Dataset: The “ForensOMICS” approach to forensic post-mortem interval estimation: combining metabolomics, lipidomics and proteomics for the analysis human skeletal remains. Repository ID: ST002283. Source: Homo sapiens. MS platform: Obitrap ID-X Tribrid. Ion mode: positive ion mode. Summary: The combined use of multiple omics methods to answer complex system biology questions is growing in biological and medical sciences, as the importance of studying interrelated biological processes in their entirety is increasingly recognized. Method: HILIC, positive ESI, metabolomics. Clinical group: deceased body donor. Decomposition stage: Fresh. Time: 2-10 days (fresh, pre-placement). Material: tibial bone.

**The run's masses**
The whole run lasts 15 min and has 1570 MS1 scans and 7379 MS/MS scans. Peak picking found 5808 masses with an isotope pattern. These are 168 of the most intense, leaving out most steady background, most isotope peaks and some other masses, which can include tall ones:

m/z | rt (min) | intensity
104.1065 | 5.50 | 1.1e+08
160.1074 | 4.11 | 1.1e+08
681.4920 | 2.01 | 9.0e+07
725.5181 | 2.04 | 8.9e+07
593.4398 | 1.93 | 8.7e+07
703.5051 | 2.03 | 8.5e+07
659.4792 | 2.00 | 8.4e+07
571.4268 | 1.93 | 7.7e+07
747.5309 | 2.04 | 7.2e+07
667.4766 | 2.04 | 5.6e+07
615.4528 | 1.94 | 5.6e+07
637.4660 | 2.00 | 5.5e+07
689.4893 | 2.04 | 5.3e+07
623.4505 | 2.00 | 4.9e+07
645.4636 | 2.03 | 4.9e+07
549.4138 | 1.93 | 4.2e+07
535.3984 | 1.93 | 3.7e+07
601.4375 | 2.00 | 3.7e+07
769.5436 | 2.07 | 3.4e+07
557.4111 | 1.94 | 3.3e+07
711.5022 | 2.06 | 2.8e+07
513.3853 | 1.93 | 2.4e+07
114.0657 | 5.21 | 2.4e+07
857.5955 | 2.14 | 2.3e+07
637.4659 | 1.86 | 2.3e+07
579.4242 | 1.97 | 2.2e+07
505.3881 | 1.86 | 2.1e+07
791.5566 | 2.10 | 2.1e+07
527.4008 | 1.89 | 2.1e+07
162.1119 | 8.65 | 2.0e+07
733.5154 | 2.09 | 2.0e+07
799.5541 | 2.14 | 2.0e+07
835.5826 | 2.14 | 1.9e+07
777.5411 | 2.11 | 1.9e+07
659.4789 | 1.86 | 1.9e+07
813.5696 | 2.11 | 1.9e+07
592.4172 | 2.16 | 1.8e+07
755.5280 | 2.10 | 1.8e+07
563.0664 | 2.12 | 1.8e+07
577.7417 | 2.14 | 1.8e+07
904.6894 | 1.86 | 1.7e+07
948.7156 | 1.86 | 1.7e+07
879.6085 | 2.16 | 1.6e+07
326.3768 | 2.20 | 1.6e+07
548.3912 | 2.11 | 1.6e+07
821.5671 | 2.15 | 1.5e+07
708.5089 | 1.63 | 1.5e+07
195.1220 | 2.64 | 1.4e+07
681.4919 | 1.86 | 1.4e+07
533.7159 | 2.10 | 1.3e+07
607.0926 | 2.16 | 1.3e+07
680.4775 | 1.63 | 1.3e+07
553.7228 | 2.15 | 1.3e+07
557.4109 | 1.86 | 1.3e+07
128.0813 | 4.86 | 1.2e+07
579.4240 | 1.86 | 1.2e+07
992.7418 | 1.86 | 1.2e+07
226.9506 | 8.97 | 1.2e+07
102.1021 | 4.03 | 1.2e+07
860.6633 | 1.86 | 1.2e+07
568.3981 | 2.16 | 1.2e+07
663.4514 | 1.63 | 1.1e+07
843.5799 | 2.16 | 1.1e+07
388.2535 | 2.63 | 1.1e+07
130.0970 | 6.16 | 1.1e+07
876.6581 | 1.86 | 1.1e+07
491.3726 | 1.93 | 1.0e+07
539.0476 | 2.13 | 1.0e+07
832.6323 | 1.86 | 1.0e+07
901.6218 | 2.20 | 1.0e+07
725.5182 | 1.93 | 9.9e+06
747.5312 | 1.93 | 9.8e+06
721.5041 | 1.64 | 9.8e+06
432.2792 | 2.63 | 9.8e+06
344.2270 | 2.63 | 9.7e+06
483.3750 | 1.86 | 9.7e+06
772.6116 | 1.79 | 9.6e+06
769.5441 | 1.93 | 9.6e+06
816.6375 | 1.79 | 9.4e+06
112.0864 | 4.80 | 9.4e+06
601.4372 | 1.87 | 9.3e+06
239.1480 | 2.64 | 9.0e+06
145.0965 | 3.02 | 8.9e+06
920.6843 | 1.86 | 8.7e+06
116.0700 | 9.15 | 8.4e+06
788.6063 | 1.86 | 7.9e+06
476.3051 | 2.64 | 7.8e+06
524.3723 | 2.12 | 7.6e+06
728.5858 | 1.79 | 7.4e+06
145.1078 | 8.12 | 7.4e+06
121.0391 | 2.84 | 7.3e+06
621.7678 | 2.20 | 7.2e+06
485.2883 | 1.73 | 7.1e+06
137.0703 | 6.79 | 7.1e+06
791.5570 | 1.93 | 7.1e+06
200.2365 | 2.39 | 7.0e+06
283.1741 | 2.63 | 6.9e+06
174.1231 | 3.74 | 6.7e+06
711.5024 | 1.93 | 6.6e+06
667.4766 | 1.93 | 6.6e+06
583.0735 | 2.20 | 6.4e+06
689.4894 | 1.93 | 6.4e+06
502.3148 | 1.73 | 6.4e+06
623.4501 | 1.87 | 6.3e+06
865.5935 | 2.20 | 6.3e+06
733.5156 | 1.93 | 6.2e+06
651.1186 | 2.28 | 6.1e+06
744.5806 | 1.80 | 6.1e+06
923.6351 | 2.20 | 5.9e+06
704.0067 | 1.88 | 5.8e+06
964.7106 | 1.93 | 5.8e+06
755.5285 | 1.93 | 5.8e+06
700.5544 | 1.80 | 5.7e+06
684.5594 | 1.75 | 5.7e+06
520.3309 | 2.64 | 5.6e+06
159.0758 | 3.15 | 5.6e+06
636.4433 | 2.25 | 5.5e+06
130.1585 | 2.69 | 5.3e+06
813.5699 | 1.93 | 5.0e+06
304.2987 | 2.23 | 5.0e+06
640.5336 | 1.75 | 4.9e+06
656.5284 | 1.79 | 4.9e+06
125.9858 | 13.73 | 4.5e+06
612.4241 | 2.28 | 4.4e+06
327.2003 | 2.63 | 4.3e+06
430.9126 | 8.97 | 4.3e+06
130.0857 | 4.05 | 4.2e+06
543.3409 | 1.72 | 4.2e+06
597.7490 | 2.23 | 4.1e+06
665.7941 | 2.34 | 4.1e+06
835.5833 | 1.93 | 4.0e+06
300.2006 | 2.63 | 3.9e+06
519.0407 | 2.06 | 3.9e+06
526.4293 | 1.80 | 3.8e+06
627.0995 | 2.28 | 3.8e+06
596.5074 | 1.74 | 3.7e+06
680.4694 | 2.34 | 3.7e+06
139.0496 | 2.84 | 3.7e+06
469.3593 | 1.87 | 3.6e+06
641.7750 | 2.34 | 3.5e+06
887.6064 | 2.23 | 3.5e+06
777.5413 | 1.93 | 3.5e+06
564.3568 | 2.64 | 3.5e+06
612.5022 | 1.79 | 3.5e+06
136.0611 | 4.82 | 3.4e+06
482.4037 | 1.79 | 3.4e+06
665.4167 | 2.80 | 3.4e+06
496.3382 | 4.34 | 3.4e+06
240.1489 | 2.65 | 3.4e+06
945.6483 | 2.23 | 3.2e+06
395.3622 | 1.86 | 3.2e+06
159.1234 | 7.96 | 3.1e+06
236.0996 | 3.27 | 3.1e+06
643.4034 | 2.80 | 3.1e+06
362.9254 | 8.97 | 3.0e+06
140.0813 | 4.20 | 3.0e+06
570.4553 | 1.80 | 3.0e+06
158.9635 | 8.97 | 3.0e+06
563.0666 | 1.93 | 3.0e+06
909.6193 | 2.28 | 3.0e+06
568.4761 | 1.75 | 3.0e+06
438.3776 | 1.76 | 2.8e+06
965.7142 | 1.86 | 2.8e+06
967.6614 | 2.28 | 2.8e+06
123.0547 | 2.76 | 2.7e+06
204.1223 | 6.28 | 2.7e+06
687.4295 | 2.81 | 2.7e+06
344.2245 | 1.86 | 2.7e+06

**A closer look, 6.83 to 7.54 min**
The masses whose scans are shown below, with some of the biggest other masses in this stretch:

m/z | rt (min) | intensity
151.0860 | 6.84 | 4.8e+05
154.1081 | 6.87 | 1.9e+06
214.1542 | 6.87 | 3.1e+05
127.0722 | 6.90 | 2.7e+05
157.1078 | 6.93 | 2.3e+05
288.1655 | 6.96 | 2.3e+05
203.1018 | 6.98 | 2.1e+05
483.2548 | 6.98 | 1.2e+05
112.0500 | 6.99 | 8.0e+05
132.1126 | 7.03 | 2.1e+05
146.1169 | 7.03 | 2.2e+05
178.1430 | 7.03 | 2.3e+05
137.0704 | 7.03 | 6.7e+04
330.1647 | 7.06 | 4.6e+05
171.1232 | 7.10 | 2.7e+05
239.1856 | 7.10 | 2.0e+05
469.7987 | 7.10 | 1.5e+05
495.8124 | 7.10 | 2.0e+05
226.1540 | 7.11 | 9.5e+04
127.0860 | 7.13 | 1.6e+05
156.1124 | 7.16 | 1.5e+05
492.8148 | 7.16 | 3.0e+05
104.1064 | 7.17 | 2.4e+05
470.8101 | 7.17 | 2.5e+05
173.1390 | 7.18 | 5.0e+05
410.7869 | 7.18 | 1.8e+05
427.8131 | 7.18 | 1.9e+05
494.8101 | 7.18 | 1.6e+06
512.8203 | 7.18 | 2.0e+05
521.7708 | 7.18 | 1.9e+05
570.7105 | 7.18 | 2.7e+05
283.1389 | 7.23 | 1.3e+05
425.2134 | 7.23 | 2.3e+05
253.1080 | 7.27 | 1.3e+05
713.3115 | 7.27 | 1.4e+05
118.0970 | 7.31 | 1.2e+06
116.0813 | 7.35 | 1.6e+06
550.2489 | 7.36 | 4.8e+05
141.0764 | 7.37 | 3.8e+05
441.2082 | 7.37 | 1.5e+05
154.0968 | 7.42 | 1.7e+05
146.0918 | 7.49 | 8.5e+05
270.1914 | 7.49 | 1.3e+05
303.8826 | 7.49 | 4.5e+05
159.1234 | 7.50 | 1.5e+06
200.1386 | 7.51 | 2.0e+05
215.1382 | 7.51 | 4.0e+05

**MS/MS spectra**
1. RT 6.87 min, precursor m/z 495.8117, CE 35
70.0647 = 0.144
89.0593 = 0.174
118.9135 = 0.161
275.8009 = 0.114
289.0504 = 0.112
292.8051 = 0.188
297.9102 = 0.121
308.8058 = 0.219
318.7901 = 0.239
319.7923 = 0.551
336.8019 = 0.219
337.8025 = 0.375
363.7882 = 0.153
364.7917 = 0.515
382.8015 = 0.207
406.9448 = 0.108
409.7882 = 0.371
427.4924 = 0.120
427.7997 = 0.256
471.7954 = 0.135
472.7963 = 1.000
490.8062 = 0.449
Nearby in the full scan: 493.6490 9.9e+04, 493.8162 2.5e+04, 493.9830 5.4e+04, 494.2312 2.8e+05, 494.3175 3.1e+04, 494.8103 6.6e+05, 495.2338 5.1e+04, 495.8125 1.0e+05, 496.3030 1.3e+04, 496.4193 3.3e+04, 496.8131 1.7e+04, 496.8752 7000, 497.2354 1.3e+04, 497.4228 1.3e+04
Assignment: Reads as inorganic or metal-containing ion. Confidence 0.80.

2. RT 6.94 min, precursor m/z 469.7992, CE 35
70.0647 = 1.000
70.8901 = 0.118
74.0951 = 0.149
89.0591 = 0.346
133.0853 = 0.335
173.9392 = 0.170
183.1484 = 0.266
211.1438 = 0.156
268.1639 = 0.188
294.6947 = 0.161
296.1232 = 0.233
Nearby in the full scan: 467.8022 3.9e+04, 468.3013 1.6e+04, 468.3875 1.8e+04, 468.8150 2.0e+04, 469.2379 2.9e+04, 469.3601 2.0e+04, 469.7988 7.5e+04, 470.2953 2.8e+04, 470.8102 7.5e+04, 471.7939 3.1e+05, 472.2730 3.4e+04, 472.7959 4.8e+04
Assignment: Unassigned. The spectrum may be mixed.

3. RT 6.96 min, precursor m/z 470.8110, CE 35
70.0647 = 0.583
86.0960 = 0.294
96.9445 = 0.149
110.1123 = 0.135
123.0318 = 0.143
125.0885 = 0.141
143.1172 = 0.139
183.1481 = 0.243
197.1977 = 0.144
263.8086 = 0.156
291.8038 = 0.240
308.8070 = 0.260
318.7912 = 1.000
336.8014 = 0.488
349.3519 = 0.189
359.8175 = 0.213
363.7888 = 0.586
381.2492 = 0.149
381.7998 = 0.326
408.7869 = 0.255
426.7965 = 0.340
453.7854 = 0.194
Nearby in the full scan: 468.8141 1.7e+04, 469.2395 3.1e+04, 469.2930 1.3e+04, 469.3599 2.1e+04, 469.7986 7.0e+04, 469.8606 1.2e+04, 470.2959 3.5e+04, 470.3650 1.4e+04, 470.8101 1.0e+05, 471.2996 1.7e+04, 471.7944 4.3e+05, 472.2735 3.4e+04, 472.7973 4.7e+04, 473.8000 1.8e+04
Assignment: Reads as inorganic or metal-containing ion. Confidence 0.80.

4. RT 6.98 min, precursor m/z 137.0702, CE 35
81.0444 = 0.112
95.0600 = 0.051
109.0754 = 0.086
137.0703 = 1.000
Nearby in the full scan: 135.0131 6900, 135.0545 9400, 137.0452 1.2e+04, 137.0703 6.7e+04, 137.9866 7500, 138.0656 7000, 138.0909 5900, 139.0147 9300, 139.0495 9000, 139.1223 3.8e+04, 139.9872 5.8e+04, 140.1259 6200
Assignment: Composition C7H9N2O+; not identified further. Confidence 1.00.
Peak assignments: m/z 81.0444 C4H5N2+ (loss of C3H4O); m/z 95.0600 C5H7N2+ (loss of C2H2O); m/z 109.0754 C6H9N2+ (loss of CO); m/z 137.0703 C7H9N2O+ (precursor)

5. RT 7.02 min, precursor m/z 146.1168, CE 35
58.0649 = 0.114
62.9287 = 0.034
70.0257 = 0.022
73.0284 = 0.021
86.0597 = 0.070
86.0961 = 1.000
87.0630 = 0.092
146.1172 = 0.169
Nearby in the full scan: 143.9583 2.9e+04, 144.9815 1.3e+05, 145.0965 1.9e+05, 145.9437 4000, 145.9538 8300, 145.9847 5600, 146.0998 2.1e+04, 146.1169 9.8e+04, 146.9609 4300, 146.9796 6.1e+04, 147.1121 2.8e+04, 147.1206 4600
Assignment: Composition C7H16NO2+; not identified further. Confidence 1.00. Likely class: Carboxylic acids and derivatives.
Peak assignments: m/z 58.0649 C3H8N+ (loss of C4H8O2); m/z 86.0597 C4H8NO+ (loss of C3H8O); m/z 86.0961 C5H12N+ (loss of C2H4O2); m/z 146.1172 C7H16NO2+ (precursor)

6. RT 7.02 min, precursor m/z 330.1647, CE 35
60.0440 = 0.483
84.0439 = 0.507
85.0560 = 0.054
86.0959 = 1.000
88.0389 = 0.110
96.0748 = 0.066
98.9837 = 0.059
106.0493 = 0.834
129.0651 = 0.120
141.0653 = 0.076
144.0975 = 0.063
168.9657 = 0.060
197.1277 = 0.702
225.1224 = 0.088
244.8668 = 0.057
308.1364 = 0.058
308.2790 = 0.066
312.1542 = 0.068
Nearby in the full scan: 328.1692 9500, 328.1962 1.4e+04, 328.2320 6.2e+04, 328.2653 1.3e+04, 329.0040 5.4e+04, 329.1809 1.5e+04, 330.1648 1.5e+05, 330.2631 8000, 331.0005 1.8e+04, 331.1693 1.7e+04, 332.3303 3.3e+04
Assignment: Composition C14H24N3O6+; not identified further. Confidence 1.00.
Peak assignments: m/z 60.0440 C2H6NO+; m/z 84.0439 C4H6NO+; m/z 86.0959 C5H12N+; m/z 88.0389 C3H6NO2+; m/z 106.0493 C3H8NO3+; m/z 129.0651 C5H9N2O2+; m/z 141.0653 C6H9N2O2+; m/z 197.1277 C10H17N2O2+; m/z 225.1224 C11H17N2O3+; m/z 312.1542 C14H22N3O5+ (loss of H2O)
Ranked candidates: Glu-Leu-Ser, CC(C)CC(NC(=O)C(N)CCC(=O)O)C(=O)NC(CO)C(=O)O as [M+H-H2O]+ (12%); CC(C)CC(NC(=O)C1CCC(=O)N1)C(=O)NC(CO)C(=O)O as [M+H]+ (in silico) (7%); Glu-Ile-Ser, CCC(C)C(NC(=O)C(N)CCC(=O)O)C(=O)NC(CO)C(=O)O as [M+H-H2O]+ (4%); not listed (77%)

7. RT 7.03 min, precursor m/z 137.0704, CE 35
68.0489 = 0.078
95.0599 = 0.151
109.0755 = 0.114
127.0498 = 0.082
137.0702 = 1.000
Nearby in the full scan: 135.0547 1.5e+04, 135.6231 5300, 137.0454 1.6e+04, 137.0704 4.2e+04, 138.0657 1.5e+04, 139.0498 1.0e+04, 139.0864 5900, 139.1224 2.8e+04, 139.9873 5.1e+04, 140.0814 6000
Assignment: Composition C7H9N2O+; not identified further. Confidence 1.00.
Peak assignments: m/z 68.0489 C4H6N+ (loss of C3H3NO); m/z 95.0599 C5H7N2+ (loss of C2H2O); m/z 109.0755 C6H9N2+ (loss of CO); m/z 137.0702 C7H9N2O+ (precursor)

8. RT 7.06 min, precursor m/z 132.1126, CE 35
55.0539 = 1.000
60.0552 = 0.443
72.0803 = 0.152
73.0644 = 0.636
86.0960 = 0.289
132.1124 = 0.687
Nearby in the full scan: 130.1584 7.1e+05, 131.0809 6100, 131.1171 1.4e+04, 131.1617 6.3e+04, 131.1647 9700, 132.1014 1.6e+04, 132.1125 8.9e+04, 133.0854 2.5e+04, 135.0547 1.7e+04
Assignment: Ion C5H14N3O+, likely [M+H]+ of C5H13N3O; structure open. Confidence 0.90.
Peak assignments: m/z 55.0539 C4H7+ (loss of CH7N3O); m/z 72.0803 C4H10N+ (loss of CH4N2O); m/z 73.0644 C4H9O+ (loss of CH5N3); m/z 132.1124 C5H14N3O+ (precursor)
Ranked candidates for C5H13N3O [M+H]+: 4-Guanidino-1-butanol, N=C(N)NCCCCO (22%); not listed (78%)

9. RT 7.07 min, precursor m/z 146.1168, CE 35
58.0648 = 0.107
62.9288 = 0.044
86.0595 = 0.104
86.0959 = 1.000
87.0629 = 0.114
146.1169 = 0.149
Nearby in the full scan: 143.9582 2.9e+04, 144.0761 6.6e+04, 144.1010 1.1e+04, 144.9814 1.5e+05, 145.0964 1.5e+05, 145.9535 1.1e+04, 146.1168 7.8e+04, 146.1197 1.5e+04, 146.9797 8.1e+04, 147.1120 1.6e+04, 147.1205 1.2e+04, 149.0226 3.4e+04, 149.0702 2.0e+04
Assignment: Composition C7H16NO2+; not identified further. Confidence 1.00. Likely class: Carboxylic acids and derivatives.
Peak assignments: m/z 58.0648 C3H8N+ (loss of C4H8O2); m/z 86.0595 C4H8NO+ (loss of C3H8O); m/z 86.0959 C5H12N+ (loss of C2H4O2); m/z 146.1169 C7H16NO2+ (precursor)

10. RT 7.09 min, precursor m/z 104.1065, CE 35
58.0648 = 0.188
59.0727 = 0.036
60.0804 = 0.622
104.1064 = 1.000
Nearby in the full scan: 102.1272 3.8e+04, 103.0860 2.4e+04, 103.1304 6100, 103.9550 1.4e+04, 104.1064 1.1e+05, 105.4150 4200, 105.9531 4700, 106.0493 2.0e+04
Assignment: Tentatively Choline, C[N+](C)(C)CCO (C5H14NO, [M]+). Confidence 0.58. Likely class: Organonitrogen compounds.
Peak assignments: m/z 58.0648 C3H8N+ (loss of C2H6O); m/z 60.0804 C3H10N+ (loss of C2H4O); m/z 104.1064 C5H14NO+ (precursor)
Ranked candidates for C5H14NO [M]+: Choline, C[N+](C)(C)CCO (58%); not listed (42%)

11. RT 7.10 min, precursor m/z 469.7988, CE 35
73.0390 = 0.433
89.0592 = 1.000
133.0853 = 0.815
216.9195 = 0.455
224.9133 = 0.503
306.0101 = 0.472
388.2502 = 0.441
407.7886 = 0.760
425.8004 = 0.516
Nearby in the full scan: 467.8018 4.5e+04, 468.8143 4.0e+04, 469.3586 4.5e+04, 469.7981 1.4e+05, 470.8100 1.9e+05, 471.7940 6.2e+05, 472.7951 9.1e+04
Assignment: Reads as inorganic or metal-containing ion. This scan alone may not settle the call. Confidence 0.78.

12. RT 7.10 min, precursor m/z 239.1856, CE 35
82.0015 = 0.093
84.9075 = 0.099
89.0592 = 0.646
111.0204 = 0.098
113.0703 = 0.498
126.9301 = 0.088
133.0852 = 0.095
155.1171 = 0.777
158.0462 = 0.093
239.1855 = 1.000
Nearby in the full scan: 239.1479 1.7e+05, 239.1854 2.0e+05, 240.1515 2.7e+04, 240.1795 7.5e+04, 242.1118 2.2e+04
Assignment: Best ion formula, uncertain: C12H23N4O+. This scan alone may not settle the call. Confidence 0.76.
Peak assignments: m/z 113.0703 C5H9N2O+; m/z 155.1171 C8H15N2O+ (loss of C4H8N2); m/z 239.1855 C12H23N4O+ (precursor)

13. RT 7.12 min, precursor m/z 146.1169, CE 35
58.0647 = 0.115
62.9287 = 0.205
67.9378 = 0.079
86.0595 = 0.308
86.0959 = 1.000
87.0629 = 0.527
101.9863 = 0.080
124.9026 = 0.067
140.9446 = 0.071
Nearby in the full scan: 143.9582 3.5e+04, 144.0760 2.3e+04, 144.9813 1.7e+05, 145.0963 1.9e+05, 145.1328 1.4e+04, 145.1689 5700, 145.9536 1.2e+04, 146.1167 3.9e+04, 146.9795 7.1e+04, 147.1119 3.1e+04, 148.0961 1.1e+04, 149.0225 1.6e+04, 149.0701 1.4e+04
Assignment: Composition C7H16NO2+; not identified further. This scan alone may not settle the call. Confidence 0.98.
Peak assignments: m/z 58.0647 C3H8N+ (loss of C4H8O2); m/z 86.0595 C4H8NO+ (loss of C3H8O); m/z 86.0959 C5H12N+ (loss of C2H4O2)

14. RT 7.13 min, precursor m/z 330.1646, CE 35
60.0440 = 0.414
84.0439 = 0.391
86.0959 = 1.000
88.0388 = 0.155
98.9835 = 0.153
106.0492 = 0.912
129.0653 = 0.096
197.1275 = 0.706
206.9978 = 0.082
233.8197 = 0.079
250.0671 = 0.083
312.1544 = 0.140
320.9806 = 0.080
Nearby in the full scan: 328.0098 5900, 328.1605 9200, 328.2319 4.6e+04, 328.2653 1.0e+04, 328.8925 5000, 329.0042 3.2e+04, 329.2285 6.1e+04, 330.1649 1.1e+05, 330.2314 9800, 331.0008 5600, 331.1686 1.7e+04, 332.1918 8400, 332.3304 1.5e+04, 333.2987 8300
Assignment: Composition C14H24N3O6+; not identified further. Confidence 1.00. Likely class: Carboxylic acids and derivatives.
Peak assignments: m/z 60.0440 C2H6NO+; m/z 84.0439 C4H6NO+; m/z 86.0959 C5H12N+; m/z 88.0388 C3H6NO2+; m/z 106.0492 C3H8NO3+; m/z 129.0653 C5H9N2O2+; m/z 197.1275 C10H17N2O2+; m/z 312.1544 C14H22N3O5+ (loss of H2O)
Ranked candidates: Glu-Leu-Ser, CC(C)CC(NC(=O)C(N)CCC(=O)O)C(=O)NC(CO)C(=O)O as [M+H-H2O]+ (12%); CC(C)CC(NC(=O)C1CCC(=O)N1)C(=O)NC(CO)C(=O)O as [M+H]+ (in silico) (7%); Glu-Ile-Ser, CCC(C)C(NC(=O)C(N)CCC(=O)O)C(=O)NC(CO)C(=O)O as [M+H-H2O]+ (4%); not listed (77%)

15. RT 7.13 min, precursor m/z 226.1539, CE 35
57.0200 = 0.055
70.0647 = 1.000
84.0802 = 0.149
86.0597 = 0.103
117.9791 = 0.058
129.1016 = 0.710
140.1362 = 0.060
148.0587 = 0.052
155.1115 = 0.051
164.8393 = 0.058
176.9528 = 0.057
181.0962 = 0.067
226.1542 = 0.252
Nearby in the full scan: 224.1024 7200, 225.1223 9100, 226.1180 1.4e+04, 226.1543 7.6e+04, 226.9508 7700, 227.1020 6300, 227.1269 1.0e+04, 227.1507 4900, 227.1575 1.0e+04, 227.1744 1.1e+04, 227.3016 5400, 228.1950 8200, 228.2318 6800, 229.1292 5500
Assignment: Composition C11H20N3O2+; not identified further. Confidence 1.00. Likely class: Carboxylic acids and derivatives.
Peak assignments: m/z 70.0647 C4H8N+; m/z 84.0802 C5H10N+; m/z 86.0597 C4H8NO+; m/z 129.1016 C6H13N2O+ (loss of C5H7NO); m/z 181.0962 C9H13N2O2+ (loss of C2H7N); m/z 226.1542 C11H20N3O2+ (precursor)
Ranked candidates for C11H19N3O2 [M+H]+: N-(2-oxoazepan-3-yl)pyrrolidine-2-carboxamide, O=C(NC1CCCCNC1=O)C1CCCN1 (15%); not listed (85%)

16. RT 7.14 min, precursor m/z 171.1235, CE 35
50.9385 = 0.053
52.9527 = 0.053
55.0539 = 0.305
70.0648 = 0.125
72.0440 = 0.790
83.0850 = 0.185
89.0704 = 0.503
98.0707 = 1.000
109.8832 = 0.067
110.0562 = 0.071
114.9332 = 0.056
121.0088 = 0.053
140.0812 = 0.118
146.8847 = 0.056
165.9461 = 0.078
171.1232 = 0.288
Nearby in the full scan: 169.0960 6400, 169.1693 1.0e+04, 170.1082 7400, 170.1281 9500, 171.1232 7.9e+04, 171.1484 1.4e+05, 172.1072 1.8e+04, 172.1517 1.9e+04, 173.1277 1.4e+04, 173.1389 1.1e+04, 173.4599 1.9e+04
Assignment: Ion C7H15N4O+, likely [M+H]+ of C7H14N4O; structure open. Confidence 0.73. The spectrum may be mixed.
Peak assignments: m/z 55.0539 C4H7+; m/z 70.0648 C4H8N+; m/z 72.0440 C3H6NO+ (loss of C4H9N3); m/z 89.0704 C3H9N2O+ (loss of C4H6N2); m/z 98.0707 C4H8N3+ (loss of C3H7NO); m/z 140.0812 C6H10N3O+ (loss of CH5N); m/z 171.1232 C7H15N4O+ (precursor)

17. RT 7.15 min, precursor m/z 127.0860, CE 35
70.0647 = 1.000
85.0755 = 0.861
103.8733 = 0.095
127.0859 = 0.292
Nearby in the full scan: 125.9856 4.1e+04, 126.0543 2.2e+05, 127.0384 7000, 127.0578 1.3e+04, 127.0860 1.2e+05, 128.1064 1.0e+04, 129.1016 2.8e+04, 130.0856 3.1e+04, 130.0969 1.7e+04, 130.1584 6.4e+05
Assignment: Composition C6H11N2O+; not identified further. Confidence 0.98.
Peak assignments: m/z 70.0647 C4H8N+ (loss of C2H3NO); m/z 85.0755 C4H9N2+ (loss of C2H2O); m/z 127.0859 C6H11N2O+ (precursor)

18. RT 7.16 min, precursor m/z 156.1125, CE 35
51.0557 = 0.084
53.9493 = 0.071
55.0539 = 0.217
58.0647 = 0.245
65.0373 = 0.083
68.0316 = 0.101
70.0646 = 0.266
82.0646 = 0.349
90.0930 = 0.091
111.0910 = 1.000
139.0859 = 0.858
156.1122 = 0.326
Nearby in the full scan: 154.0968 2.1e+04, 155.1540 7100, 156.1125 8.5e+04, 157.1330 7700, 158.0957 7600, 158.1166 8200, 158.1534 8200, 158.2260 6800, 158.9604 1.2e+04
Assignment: Composition C7H14N3O+; not identified further. Confidence 1.00. Likely class: Carboxylic acids and derivatives.
Peak assignments: m/z 55.0539 C4H7+; m/z 58.0647 C3H8N+ (loss of C4H6N2O); m/z 65.0373 C5H5+ (loss of C2H9N3O); m/z 70.0646 C4H8N+ (loss of C3H6N2O); m/z 82.0646 C5H8N+ (loss of C2H6N2O); m/z 111.0910 C6H11N2+ (loss of CH3NO); m/z 139.0859 C7H11N2O+ (loss of NH3); m/z 156.1122 C7H14N3O+ (precursor)

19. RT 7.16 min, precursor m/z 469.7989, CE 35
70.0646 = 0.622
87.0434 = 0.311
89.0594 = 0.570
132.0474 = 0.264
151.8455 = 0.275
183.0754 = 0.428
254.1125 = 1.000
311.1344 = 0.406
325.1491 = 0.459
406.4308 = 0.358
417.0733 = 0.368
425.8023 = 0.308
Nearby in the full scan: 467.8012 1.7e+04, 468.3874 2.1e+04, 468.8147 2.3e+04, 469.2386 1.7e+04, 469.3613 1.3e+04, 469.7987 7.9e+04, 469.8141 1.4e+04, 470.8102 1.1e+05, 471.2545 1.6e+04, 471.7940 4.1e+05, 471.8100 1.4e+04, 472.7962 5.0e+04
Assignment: Reads as inorganic or metal-containing ion. This scan alone may not settle the call. Confidence 0.78.

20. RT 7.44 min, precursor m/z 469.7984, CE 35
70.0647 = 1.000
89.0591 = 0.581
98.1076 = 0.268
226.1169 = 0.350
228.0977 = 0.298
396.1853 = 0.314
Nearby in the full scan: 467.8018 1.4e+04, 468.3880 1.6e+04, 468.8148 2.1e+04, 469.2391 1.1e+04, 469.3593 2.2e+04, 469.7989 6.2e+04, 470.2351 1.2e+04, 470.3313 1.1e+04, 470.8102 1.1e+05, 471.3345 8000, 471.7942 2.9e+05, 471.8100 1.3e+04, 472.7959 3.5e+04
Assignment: Reads as inorganic or metal-containing ion. This scan alone may not settle the call. Confidence 0.78.

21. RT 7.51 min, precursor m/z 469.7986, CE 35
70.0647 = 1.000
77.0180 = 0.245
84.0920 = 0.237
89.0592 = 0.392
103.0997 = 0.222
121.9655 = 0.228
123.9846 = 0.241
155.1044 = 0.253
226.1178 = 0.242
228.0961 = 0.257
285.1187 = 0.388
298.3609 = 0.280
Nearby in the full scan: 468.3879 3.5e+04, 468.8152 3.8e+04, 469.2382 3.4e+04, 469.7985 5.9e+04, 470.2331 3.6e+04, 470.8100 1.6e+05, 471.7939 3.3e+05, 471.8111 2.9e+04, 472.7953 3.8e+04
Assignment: Unassigned. The spectrum may be mixed.

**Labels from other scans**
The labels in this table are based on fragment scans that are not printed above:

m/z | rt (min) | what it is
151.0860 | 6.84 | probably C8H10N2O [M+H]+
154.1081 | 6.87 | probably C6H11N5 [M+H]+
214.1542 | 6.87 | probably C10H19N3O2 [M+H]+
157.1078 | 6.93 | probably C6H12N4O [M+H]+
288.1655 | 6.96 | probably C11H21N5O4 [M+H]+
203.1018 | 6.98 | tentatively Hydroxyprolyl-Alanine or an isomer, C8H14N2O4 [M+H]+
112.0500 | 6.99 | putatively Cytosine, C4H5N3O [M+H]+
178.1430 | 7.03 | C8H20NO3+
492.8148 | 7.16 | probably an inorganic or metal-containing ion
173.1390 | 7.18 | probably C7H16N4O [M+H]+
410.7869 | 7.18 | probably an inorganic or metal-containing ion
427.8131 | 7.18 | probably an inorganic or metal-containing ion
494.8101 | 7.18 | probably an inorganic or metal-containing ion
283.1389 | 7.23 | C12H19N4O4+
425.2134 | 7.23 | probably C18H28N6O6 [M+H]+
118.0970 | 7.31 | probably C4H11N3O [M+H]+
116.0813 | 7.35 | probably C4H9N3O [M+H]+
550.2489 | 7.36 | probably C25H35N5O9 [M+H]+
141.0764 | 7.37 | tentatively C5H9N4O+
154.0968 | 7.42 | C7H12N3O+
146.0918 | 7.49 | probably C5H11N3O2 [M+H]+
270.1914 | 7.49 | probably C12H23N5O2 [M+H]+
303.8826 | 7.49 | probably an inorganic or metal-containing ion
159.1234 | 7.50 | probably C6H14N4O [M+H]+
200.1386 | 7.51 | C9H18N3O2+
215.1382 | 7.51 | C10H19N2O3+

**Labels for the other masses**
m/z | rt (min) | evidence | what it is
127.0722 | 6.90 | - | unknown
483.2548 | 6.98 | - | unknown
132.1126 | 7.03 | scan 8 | probably C5H13N3O [M+H]+
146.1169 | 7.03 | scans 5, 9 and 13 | C7H16NO2+
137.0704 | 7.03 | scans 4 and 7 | C7H9N2O+
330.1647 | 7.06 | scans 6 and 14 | C14H24N3O6+
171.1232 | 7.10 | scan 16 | probably C7H14N4O [M+H]+ (the spectrum may be mixed)
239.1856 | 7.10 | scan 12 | tentatively C12H23N4O+
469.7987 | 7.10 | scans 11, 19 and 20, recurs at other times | probably an inorganic or metal-containing ion (perhaps background, or a peak's tail)
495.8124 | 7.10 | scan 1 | probably an inorganic or metal-containing ion
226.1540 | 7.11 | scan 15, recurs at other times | C11H20N3O2+ (perhaps background, or a peak's tail)
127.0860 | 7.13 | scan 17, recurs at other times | C6H11N2O+ (perhaps background, or a peak's tail)
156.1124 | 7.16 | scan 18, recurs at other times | C7H14N3O+ (perhaps background, or a peak's tail)
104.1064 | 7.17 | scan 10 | tentatively Choline, C5H14NO [M]+
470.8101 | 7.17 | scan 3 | probably an inorganic or metal-containing ion
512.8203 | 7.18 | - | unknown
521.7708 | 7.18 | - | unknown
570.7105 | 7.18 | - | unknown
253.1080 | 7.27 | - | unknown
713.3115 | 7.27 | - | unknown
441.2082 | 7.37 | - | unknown